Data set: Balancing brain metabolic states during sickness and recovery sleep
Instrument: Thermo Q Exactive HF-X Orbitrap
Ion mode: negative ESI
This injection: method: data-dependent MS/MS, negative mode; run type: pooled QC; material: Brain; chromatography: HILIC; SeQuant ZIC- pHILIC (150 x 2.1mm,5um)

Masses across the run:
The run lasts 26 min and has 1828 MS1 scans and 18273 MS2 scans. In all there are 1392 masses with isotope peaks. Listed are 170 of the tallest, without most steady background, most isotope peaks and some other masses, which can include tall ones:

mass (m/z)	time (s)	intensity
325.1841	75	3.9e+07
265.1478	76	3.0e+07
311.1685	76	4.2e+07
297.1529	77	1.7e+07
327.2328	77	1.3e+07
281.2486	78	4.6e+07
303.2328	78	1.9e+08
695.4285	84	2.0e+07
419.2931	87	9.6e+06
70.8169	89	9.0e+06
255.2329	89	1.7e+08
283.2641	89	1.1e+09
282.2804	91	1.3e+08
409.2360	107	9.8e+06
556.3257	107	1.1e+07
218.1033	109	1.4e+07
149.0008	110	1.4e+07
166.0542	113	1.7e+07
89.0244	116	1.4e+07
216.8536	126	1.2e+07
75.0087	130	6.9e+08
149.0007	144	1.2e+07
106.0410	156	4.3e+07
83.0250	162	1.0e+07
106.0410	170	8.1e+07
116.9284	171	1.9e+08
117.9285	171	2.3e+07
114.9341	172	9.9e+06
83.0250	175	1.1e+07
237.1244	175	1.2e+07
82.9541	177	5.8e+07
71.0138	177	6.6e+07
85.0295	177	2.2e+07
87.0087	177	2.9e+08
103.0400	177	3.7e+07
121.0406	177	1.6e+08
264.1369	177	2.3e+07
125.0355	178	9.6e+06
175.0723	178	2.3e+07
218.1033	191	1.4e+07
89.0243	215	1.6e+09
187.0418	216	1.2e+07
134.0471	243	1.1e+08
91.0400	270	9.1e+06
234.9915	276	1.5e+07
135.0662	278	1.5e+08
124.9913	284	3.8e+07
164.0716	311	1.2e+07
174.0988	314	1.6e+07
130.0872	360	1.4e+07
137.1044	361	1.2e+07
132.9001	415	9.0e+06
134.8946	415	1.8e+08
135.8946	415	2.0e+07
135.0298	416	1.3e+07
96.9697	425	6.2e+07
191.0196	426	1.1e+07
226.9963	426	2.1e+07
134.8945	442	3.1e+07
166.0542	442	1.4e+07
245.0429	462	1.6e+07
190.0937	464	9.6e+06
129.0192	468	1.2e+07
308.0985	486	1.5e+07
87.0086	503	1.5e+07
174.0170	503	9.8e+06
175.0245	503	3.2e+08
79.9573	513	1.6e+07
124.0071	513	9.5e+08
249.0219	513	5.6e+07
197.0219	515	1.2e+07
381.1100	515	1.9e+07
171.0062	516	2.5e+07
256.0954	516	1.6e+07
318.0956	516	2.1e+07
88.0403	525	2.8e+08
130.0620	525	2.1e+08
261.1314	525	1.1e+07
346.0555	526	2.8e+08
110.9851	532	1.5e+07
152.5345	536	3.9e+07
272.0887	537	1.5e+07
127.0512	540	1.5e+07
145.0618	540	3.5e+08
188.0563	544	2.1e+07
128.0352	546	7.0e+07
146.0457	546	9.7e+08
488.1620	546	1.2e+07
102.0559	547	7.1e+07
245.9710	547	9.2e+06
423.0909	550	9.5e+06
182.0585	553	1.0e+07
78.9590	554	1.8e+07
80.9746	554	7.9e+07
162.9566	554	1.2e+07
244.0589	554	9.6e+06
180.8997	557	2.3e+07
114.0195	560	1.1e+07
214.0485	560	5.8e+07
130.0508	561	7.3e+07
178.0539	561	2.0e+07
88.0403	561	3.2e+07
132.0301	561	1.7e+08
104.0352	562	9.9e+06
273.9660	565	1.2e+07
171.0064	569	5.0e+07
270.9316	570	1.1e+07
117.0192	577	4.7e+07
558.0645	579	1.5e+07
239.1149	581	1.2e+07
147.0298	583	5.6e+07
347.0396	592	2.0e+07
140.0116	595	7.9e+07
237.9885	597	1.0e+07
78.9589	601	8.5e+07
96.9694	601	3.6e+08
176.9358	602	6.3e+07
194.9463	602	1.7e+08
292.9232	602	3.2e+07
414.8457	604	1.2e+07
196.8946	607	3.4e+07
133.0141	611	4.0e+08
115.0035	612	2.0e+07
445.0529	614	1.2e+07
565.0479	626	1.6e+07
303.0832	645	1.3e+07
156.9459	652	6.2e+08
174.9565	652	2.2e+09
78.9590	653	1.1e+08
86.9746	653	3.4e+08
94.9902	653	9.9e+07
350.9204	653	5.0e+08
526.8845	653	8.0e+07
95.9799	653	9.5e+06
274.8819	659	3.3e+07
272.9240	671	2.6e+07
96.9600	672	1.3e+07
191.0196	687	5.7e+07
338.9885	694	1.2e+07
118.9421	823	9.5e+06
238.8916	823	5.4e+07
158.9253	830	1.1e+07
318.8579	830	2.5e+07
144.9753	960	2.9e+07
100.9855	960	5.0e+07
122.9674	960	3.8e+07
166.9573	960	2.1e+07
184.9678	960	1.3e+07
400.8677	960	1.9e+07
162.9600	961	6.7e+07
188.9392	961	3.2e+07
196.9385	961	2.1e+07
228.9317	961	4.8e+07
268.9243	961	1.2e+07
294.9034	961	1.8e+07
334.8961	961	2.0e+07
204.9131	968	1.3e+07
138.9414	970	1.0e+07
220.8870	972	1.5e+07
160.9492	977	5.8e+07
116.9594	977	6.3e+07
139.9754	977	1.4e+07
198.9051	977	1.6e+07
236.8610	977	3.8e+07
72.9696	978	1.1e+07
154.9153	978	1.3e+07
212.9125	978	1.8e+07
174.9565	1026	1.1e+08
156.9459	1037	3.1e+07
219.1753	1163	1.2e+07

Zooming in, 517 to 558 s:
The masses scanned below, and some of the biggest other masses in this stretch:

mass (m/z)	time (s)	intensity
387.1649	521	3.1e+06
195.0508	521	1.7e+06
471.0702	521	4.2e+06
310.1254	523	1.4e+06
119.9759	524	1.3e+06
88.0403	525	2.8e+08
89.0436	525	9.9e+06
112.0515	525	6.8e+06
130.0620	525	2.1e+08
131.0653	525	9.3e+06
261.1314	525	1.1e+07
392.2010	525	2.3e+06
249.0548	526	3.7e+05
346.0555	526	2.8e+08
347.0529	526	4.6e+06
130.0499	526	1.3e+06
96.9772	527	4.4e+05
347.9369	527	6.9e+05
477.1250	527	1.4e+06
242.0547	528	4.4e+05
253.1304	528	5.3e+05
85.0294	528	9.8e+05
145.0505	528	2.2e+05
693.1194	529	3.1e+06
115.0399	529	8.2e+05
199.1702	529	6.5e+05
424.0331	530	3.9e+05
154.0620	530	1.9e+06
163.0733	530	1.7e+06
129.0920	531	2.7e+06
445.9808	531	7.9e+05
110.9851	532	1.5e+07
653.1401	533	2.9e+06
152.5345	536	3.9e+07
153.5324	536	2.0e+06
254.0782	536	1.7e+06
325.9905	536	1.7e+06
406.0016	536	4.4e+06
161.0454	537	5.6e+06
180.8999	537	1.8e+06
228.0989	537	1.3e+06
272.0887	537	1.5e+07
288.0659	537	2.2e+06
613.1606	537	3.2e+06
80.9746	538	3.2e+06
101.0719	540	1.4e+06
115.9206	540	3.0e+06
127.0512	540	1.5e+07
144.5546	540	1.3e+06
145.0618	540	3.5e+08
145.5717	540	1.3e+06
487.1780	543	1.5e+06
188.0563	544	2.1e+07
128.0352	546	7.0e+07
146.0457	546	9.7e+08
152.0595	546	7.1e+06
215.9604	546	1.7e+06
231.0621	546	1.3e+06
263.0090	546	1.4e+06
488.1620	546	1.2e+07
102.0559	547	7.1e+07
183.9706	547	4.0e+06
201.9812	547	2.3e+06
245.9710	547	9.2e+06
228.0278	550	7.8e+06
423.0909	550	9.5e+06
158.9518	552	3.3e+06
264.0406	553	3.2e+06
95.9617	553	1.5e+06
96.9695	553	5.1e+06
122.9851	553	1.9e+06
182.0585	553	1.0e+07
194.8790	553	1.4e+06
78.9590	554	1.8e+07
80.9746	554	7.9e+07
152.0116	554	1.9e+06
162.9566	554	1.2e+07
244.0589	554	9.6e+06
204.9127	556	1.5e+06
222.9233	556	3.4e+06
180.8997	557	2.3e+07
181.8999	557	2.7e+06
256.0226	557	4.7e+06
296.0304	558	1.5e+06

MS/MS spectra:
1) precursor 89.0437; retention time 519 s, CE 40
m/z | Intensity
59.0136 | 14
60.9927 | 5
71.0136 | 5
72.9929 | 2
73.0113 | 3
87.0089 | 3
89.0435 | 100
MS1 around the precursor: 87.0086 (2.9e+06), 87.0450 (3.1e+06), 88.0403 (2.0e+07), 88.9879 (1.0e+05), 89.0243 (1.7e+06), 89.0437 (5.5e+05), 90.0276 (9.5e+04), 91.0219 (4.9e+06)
No confident formula. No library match. The spectrum may be mixed.

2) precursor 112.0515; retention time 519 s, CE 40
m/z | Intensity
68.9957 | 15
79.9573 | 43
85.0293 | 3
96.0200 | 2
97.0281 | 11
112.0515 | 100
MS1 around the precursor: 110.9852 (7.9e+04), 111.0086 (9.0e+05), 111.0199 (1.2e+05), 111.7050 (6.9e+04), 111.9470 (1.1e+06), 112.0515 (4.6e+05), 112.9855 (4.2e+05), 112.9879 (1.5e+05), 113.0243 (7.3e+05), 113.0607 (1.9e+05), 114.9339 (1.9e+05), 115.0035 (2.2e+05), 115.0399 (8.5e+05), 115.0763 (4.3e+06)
Ion formula C4H6N3O-; adduct and structure open. A better scan would help confirm this. The spectrum may be mixed.

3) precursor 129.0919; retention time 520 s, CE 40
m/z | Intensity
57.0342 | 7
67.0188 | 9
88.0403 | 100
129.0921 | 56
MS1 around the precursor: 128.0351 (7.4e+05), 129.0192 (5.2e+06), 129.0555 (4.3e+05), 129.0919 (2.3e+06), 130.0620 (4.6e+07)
C7H13O2-; most likely C7H14O2 as [M-H]-. No structure assigned. Much of the strong signal is not assigned to this ion. The spectrum may be mixed.

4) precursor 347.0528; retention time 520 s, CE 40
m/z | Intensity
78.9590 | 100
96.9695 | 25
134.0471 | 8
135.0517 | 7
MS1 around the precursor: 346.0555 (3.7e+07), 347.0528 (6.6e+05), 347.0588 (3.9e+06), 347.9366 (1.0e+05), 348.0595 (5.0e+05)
Likely inorganic or metal-containing ion. Estimated probability 0.80. The spectrum may be mixed.

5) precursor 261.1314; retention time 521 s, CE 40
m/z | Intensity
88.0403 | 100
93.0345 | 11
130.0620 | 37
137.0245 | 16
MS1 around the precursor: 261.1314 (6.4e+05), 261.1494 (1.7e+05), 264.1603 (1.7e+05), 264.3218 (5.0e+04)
No confident formula. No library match.

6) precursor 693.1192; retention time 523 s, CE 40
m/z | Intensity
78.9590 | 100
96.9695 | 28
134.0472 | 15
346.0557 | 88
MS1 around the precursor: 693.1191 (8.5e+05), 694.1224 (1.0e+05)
Ion formula C20H27N10O14P2-; adduct and structure open. Estimated probability 0.98.
Peak assignments:
  134.0472 C5H4N5-
  96.9695 H2O4P-
  78.9590 O3P-

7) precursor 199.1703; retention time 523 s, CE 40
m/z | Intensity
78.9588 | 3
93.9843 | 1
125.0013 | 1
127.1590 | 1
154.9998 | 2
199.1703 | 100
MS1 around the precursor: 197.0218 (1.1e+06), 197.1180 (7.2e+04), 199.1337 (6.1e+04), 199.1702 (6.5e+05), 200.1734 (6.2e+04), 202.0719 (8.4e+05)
Ion formula C12H23O2-; adduct and structure open.

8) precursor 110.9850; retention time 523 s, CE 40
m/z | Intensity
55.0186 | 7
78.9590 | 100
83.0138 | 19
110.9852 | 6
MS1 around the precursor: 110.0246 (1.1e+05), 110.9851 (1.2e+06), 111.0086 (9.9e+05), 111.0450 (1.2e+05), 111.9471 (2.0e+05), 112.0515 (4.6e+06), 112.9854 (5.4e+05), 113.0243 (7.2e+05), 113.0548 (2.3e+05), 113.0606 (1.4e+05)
[M-H]- of CH5O4P, probably Methyl dihydrogen phosphate, COP(=O)(O)O. Estimated probability 0.74. The spectrum may be mixed.
Peak assignments:
  110.9852 precursor
  78.9590 O3P- metaphosphate
Possible structures for CH5O4P [M-H]- (probability):
  Methyl dihydrogen phosphate, COP(=O)(O)O (74%)
  none of these (26%)

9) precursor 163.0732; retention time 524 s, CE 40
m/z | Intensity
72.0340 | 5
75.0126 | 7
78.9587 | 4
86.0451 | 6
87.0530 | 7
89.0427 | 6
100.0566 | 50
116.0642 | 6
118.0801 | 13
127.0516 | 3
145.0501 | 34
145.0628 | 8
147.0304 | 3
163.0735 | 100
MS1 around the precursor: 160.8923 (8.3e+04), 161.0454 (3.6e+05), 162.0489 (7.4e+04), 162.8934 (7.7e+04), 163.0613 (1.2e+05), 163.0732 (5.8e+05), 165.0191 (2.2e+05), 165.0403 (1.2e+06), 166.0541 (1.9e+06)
Mass differences fit H2O to 145.0628. No confident formula. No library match.

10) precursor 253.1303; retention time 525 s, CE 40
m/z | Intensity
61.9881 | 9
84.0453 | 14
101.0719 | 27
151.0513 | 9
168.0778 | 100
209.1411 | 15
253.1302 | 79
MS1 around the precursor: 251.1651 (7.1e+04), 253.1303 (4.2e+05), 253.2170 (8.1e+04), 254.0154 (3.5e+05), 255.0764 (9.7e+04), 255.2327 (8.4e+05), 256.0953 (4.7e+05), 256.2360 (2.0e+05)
[M-H]- of C11H18N4O3; best candidate, uncertain: Homoanserine, Cn1cncc1CC(NC(=O)CCCN)C(=O)O. Estimated probability 0.50.
Peak assignments:
  253.1302 precursor
  209.1411 C10H17N4O-
  168.0778 C7H10N3O2-
  151.0513 C7H7N2O2-
  101.0719 C4H9N2O-
  84.0453 C4H6NO-
Possible structures for C11H18N4O3 [M-H]- (probability):
  Homoanserine, Cn1cncc1CC(NC(=O)CCCN)C(=O)O (50%)
  none of these (50%)

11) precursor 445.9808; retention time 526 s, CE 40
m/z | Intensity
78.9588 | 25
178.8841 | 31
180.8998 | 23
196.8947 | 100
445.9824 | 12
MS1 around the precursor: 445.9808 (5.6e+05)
Likely inorganic or metal-containing ion. Estimated probability 0.80.

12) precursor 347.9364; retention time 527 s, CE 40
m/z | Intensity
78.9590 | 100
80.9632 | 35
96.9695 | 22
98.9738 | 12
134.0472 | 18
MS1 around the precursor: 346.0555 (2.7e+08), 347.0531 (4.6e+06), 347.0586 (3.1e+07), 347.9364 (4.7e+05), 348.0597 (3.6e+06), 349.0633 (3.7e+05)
Likely inorganic or metal-containing ion. Estimated probability 0.80. The spectrum may be mixed.

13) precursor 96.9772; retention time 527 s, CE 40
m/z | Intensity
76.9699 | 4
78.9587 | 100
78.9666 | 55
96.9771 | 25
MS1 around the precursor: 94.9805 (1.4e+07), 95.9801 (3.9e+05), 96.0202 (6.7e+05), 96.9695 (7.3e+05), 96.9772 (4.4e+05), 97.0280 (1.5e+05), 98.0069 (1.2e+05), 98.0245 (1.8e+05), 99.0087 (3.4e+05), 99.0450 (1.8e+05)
Likely inorganic or metal-containing ion. Estimated probability 0.80. The spectrum may be mixed.

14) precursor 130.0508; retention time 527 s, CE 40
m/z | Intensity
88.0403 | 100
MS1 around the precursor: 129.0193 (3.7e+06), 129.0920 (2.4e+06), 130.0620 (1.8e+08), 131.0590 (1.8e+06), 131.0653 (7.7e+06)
Ion formula C5H8NO3-; adduct and structure open. A better scan would help confirm this. Estimated probability 0.98. The spectrum may be mixed.
Peak assignments:
  88.0403 C3H6NO2-

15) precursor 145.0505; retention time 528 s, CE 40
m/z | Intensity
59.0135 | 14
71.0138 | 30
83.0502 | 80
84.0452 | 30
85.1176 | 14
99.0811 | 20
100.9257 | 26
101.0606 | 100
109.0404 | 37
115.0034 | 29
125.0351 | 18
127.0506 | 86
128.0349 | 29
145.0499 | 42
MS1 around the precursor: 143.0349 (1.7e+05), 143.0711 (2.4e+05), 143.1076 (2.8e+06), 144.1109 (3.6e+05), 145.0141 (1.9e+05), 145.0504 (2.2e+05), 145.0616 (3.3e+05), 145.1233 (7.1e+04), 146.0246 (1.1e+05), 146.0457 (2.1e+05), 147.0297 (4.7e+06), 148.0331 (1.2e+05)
Ion formula C6H9O4-; adduct and structure open. The spectrum may be mixed.

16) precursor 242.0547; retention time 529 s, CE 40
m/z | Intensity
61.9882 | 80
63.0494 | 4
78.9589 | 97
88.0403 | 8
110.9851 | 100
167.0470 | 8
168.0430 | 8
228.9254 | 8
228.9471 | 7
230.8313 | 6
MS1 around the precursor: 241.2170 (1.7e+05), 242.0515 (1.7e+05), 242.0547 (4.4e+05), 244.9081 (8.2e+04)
Candidate ion formulas, none certain: C5H13N3O6P- 0.23. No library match.

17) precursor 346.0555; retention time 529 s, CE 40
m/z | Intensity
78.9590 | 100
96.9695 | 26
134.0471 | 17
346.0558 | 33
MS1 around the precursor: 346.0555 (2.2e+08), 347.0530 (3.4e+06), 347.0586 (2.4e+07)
Neutral formula C10H14N5O7P ([M-H]-); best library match adenosine 5'-monophosphate, SMILES Nc1ncnc2c1ncn2C1OC(COP(=O)(O)O)C(O)C1O. Alternative with the same formula: 3'-AMP (Nc1ncnc2c1ncn2C1OC(CO)C(OP(=O)(O)O)C1O).
Peak assignments:
  346.0558 precursor
  134.0471 C5H4N5-
  96.9695 H2O4P-
  78.9590 O3P-

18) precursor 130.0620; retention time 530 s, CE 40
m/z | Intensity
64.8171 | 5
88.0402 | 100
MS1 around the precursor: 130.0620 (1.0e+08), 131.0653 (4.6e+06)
C4H8N3O2-; most likely C4H9N3O2 as [M-H]-. No structure assigned. A better scan would help confirm this. Estimated probability 0.88.
Peak assignments:
  88.0402 C3H6NO2-
Possible structures for C4H9N3O2 [M-H]- (probability):
  Creatine, CN(CC(=O)O)C(=N)N (33%)
  3-Guanidinopropionic acid, NC(N)=NCCC(=O)O (4%)
  none of these (63%)

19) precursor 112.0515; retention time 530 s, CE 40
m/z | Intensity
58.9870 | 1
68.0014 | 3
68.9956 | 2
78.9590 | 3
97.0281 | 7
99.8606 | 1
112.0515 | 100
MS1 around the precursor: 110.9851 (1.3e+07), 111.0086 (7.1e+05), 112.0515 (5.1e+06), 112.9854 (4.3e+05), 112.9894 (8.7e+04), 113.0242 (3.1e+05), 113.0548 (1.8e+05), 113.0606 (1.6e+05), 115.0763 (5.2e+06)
[M-H]- of C4H7N3O; best candidate, uncertain: Creatinine, CN1CC(=O)NC1=N. Estimated probability 0.68.
Peak assignments:
  112.0515 precursor
  97.0281 C3H3N3O-•
  68.0014 C2N2O-•
Possible structures for C4H7N3O [M-H]- (probability):
  Creatinine, CN1CC(=O)NC1=N (68%)
  3-cyano-1,1-dimethylurea, CN(C)C(=O)NC#N (4%)
  none of these (28%)

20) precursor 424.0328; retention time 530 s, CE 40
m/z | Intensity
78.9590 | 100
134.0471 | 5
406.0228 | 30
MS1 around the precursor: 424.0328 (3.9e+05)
C11H15N5O9PS-; most likely C11H16N5O9PS as [M-H]-. No structure assigned. Estimated probability 0.73.
Peak assignments:
  406.0228 C11H13N5O8PS-
  134.0471 C5H4N5-
  78.9590 O3P-
Possible structures for C11H16N5O9PS [M-H]- (probability):
  Nc1ncnc2c1ncn2C1OC(COP(=O)(O)CS(=O)(=O)O)C(O)C1O (21%)
  Nc1ncnc2c1ncn2C1OC(COS(=O)(=O)CP(=O)(O)O)C(O)C1O (in silico) (3%)
  none of these (76%)

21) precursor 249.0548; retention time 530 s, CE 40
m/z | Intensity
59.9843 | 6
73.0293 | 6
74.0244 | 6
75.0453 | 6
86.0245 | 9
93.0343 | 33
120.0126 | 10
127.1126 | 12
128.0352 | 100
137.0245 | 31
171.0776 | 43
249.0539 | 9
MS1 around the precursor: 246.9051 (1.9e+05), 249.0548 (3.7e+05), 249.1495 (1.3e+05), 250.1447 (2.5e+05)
[M-H]- of C8H14N2O5S: gamma-Glutamylcysteine, NC(CCC(=O)NC(CS)C(=O)O)C(=O)O. Estimated probability 0.94.
Peak assignments:
  249.0539 precursor
  171.0776 C7H11N2O3-
  137.0245 C7H5O3-
  128.0352 C5H6NO3- (piece *C(=O)CCC(N)C(=O)O)
  120.0126 C3H6NO2S-
  93.0343 C6H5O-
  86.0245 C3H4NO2-
  75.0453 C3H7O2-
  74.0244 C2H4NO2- glycinate
  73.0293 C3H5O2-
Possible structures for C8H14N2O5S [M-H]- (probability):
  gamma-Glutamylcysteine, NC(CCC(=O)NC(CS)C(=O)O)C(=O)O (94%)
  none of these (6%)

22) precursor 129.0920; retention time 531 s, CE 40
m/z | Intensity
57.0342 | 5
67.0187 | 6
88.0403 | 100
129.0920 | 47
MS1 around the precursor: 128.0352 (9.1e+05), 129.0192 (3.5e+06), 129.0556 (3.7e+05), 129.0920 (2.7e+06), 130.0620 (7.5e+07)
C7H13O2-; most likely C7H14O2 as [M-H]-. No structure assigned. Much of the strong signal is not assigned to this ion. The spectrum may be mixed.

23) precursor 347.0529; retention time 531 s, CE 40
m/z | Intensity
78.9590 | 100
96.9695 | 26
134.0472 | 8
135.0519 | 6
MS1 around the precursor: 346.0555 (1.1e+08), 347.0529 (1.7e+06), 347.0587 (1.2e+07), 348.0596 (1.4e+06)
Likely inorganic or metal-containing ion. Estimated probability 0.80. The spectrum may be mixed.

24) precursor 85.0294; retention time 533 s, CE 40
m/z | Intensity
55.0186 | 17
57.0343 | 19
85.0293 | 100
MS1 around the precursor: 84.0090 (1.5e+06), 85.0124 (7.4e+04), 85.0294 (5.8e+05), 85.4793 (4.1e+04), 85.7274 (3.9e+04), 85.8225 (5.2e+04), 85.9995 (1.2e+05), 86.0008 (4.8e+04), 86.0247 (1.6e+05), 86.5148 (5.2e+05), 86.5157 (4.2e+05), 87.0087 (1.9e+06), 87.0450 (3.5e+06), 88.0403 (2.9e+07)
C4H5O2-; most likely C4H6O2 as [M-H]-. No structure assigned. Estimated probability 0.99.
Peak assignments:
  85.0293 precursor
  57.0343 C3H5O-
  55.0186 C3H3O-
Possible structures for C4H6O2 [M-H]- (probability):
  Methacrylic acid, C=C(C)C(=O)O (33%)
  Crotonic acid, CC=CC(=O)O (14%)
  none of these (53%)

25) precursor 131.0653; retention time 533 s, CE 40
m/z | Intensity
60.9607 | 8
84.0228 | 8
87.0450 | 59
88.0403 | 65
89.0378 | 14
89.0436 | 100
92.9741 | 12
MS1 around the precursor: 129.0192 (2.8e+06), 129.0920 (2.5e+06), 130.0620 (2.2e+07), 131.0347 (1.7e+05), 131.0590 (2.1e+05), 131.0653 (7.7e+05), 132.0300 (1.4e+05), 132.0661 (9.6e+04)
Ion formula C4H8N3O2-; adduct and structure open. The selected precursor is its M+1 isotope peak.

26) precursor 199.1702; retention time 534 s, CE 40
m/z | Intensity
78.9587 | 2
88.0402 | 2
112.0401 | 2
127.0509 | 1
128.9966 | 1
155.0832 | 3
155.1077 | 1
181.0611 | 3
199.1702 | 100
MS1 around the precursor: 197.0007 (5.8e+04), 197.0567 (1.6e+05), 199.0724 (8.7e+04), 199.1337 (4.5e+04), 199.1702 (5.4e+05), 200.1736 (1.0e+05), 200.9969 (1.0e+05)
C12H23O2-; most likely C12H24O2 as [M-H]-. No structure assigned.

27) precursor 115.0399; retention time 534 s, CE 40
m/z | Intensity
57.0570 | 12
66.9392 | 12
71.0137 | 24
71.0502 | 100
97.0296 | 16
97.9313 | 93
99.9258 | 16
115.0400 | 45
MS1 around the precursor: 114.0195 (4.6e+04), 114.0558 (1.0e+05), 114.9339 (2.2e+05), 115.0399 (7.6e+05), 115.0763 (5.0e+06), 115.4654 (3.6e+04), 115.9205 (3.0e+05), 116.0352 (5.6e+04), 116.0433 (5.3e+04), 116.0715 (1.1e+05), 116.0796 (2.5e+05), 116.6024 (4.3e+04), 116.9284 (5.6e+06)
C5H7O3-; most likely C5H8O3 as [M-H]-. No structure assigned. Estimated probability 0.91.
Peak assignments:
  115.0400 precursor
  97.0296 C5H5O2-
  71.0502 C4H7O-
  71.0137 C3H3O2-
Possible structures for C5H8O3 [M-H]- (probability):
  5-oxopentanoate, O=CCCCC(=O)O (26%)
  6-hydroxyoxan-2-one, O=C1CCCC(O)O1 (3%)
  none of these (71%)

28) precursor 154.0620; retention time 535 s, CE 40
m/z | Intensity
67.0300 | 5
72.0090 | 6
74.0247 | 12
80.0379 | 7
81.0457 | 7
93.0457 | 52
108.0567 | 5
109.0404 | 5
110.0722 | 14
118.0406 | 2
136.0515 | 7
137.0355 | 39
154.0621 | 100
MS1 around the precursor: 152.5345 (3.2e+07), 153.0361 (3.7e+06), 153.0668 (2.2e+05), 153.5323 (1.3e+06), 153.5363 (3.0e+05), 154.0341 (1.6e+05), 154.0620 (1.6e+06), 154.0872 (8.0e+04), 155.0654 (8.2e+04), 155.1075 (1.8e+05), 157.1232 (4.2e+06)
[M-H]-, C6H9N3O2, NC(Cc1cnc[nH]1)C(=O)O, histidine [level 2].
Peak assignments:
  154.0621 precursor
  137.0355 C6H5N2O2-
  136.0515 C6H6N3O-
  118.0406 C6H4N3-
  110.0722 C5H8N3-
  109.0404 C5H5N2O-
  108.0567 C5H6N3-
  93.0457 C5H5N2-
  81.0457 C4H5N2- (piece *Cc1cnc[nH]1)
  80.0379 C4H4N2-•
  74.0247 C2H4NO2- glycinate
  72.0090 C2H2NO2-
  67.0300 C3H3N2-

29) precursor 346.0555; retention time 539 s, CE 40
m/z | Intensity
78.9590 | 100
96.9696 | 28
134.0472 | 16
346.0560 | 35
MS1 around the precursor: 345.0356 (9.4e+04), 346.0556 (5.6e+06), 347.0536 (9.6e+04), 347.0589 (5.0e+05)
Neutral formula C10H14N5O7P ([M-H]-); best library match adenosine 5'-monophosphate, SMILES Nc1ncnc2c1ncn2C1OC(COP(=O)(O)O)C(O)C1O. Could also be 3'-AMP (Nc1ncnc2c1ncn2C1OC(CO)C(OP(=O)(O)O)C1O).
Peak assignments:
  346.0560 precursor
  134.0472 C5H4N5-
  96.9696 H2O4P-
  78.9590 O3P-

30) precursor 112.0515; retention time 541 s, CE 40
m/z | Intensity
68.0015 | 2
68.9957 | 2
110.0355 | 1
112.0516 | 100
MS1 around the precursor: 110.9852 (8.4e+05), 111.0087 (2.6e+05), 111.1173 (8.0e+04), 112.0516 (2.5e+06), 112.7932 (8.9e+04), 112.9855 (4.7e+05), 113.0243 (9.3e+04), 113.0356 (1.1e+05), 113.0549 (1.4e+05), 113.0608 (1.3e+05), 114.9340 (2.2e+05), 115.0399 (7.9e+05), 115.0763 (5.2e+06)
Ion formula C4H6N3O-; adduct and structure open.

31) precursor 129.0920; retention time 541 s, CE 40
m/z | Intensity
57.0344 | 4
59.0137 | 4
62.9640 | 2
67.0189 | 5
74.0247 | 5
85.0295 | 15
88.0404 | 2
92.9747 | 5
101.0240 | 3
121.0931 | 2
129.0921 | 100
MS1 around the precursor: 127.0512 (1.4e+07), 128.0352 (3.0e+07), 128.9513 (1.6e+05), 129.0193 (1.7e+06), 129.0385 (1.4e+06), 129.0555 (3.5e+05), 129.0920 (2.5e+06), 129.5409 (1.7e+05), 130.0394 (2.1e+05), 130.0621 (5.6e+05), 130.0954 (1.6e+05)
Ion formula C7H13O2-; adduct and structure open. Estimated probability 0.95.
Peak assignments:
  129.0921 precursor
  85.0295 C4H5O2-
  67.0189 C4H3O-
  59.0137 C2H3O2-
  57.0344 C3H5O-

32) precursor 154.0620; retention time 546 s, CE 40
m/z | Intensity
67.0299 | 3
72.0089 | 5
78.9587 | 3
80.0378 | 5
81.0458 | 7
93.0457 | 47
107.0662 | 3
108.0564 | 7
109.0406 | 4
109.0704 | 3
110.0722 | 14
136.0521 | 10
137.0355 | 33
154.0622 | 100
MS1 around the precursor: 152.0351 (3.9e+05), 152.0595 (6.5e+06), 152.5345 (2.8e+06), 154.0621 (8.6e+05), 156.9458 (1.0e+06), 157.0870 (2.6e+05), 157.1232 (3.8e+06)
Level 2: histidine | C6H9N3O2 | [M-H]- | NC(Cc1cnc[nH]1)C(=O)O.
Peak assignments:
  154.0622 precursor
  137.0355 C6H5N2O2-
  136.0521 C6H6N3O-
  110.0722 C5H8N3-
  109.0406 C5H5N2O-
  108.0564 C5H6N3-
  93.0457 C5H5N2-
  81.0458 C4H5N2- (piece *Cc1cnc[nH]1)
  80.0378 C4H4N2-•
  72.0089 C2H2NO2-
  67.0299 C3H3N2-

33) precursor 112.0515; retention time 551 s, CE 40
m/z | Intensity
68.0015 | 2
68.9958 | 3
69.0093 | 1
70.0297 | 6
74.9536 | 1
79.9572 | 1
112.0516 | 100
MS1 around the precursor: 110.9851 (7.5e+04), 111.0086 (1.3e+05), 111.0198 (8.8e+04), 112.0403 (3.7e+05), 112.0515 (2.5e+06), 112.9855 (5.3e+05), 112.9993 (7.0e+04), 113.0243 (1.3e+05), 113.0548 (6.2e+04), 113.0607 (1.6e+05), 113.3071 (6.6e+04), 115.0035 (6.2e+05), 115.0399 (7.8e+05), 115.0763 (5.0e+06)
[M-H]- of C4H7N3O; best candidate, uncertain: Creatinine, CN1CC(=O)NC1=N. Estimated probability 0.64.
Peak assignments:
  112.0516 precursor
  70.0297 C3H4NO-
  69.0093 C2HN2O-
  68.0015 C2N2O-•
Possible structures for C4H7N3O [M-H]- (probability):
  Creatinine, CN1CC(=O)NC1=N (64%)
  none of these (36%)

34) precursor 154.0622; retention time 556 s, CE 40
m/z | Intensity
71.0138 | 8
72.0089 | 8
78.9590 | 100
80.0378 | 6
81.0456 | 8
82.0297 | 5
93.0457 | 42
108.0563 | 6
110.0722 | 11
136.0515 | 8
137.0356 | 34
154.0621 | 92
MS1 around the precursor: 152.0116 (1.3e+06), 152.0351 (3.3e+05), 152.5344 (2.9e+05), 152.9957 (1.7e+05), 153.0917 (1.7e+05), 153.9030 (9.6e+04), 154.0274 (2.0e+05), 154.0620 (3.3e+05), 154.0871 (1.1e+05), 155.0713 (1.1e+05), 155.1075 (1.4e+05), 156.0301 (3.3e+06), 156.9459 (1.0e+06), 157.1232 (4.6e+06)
Ion formula C6H8N3O2-; adduct and structure open. The spectrum may be mixed.

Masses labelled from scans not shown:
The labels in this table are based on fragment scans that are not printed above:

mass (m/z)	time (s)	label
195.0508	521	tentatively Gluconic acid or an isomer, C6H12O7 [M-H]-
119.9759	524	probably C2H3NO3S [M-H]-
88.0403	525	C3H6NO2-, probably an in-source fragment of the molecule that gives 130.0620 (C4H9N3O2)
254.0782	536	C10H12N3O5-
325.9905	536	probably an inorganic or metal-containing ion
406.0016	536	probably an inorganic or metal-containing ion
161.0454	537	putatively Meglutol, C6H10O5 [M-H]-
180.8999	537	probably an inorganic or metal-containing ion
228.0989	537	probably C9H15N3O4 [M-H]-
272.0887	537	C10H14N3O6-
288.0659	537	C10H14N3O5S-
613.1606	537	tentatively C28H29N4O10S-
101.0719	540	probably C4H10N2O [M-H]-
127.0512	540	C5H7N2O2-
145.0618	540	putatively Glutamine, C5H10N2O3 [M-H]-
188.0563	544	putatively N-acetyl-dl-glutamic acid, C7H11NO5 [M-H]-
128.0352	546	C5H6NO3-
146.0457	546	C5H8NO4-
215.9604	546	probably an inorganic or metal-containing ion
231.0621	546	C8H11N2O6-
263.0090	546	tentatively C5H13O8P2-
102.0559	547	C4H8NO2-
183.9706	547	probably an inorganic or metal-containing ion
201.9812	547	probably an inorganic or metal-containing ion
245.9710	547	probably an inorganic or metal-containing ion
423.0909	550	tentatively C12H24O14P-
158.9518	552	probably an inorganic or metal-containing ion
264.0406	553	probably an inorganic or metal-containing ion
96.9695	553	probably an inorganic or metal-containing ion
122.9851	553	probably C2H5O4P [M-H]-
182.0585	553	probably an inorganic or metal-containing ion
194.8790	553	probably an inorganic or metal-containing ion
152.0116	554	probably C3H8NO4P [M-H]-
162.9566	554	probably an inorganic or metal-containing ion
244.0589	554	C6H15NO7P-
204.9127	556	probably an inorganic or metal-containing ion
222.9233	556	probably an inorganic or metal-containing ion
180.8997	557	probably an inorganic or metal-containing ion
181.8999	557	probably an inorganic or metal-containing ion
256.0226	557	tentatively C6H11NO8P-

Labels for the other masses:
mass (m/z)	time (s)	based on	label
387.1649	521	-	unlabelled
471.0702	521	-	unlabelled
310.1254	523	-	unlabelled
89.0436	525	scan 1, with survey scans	probably an isotope peak of 88.0403
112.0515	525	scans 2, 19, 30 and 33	tentatively Creatinine, C4H7N3O [M-H]-
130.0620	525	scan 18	probably C4H9N3O2 [M-H]-
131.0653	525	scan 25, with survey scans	probably an isotope peak of 130.0620
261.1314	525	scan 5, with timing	probably [2M-H]- of the molecule that gives 130.0620 (C4H9N3O2)
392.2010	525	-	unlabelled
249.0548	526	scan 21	gamma-Glutamylcysteine, C8H14N2O5S [M-H]-
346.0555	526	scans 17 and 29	putatively adenosine 5'-monophosphate or an isomer, C10H14N5O7P [M-H]-
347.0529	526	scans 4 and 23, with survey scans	probably an isotope peak of 346.0555
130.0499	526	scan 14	probably C5H8NO3- (the spectrum may be mixed)
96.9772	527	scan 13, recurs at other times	probably an inorganic or metal-containing ion (perhaps background, or a peak's tail)
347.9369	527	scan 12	probably an inorganic or metal-containing ion
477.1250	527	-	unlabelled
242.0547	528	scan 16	unlabelled
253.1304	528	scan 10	tentatively Homoanserine, C11H18N4O3 [M-H]-
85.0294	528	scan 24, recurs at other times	probably C4H6O2 [M-H]- (perhaps background, or a peak's tail)
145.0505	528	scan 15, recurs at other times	probably C6H9O4- (the spectrum may be mixed) (perhaps background, or a peak's tail)
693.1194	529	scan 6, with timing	probably [2M-H]- of the molecule that gives 346.0555 (putatively adenosine 5'-monophosphate or an isomer)
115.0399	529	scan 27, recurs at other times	probably C5H8O3 [M-H]- (perhaps background, or a peak's tail)
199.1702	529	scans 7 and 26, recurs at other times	probably C12H24O2 [M-H]- (perhaps background, or a peak's tail)
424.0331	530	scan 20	probably C11H16N5O9PS [M-H]-
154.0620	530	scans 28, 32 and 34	putatively histidine, C6H9N3O2 [M-H]-
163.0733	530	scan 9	unlabelled
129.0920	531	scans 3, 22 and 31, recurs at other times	probably C7H14O2 [M-H]- (the spectrum may be mixed) (perhaps background, or a peak's tail)
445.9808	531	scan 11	probably an inorganic or metal-containing ion
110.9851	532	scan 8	likely Methyl dihydrogen phosphate, CH5O4P [M-H]- (the spectrum may be mixed)
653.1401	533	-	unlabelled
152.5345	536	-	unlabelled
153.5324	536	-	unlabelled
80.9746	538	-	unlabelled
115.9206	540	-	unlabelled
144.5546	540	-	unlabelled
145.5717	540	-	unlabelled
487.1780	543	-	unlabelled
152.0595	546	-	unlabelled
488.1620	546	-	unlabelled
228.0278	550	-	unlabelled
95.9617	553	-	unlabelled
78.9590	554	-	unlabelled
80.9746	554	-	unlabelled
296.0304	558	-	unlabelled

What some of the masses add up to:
- At 525 s, 3 masses probably come from one molecule, C4H9N3O2: 130.0620 [M-H]-, 261.1314 [2M-H]- and 88.0403 fragment.
- At 526 s, 2 masses probably come from one molecule, putatively adenosine 5'-monophosphate or an isomer (C10H14N5O7P): 346.0555 [M-H]- and 693.1194 [2M-H]-.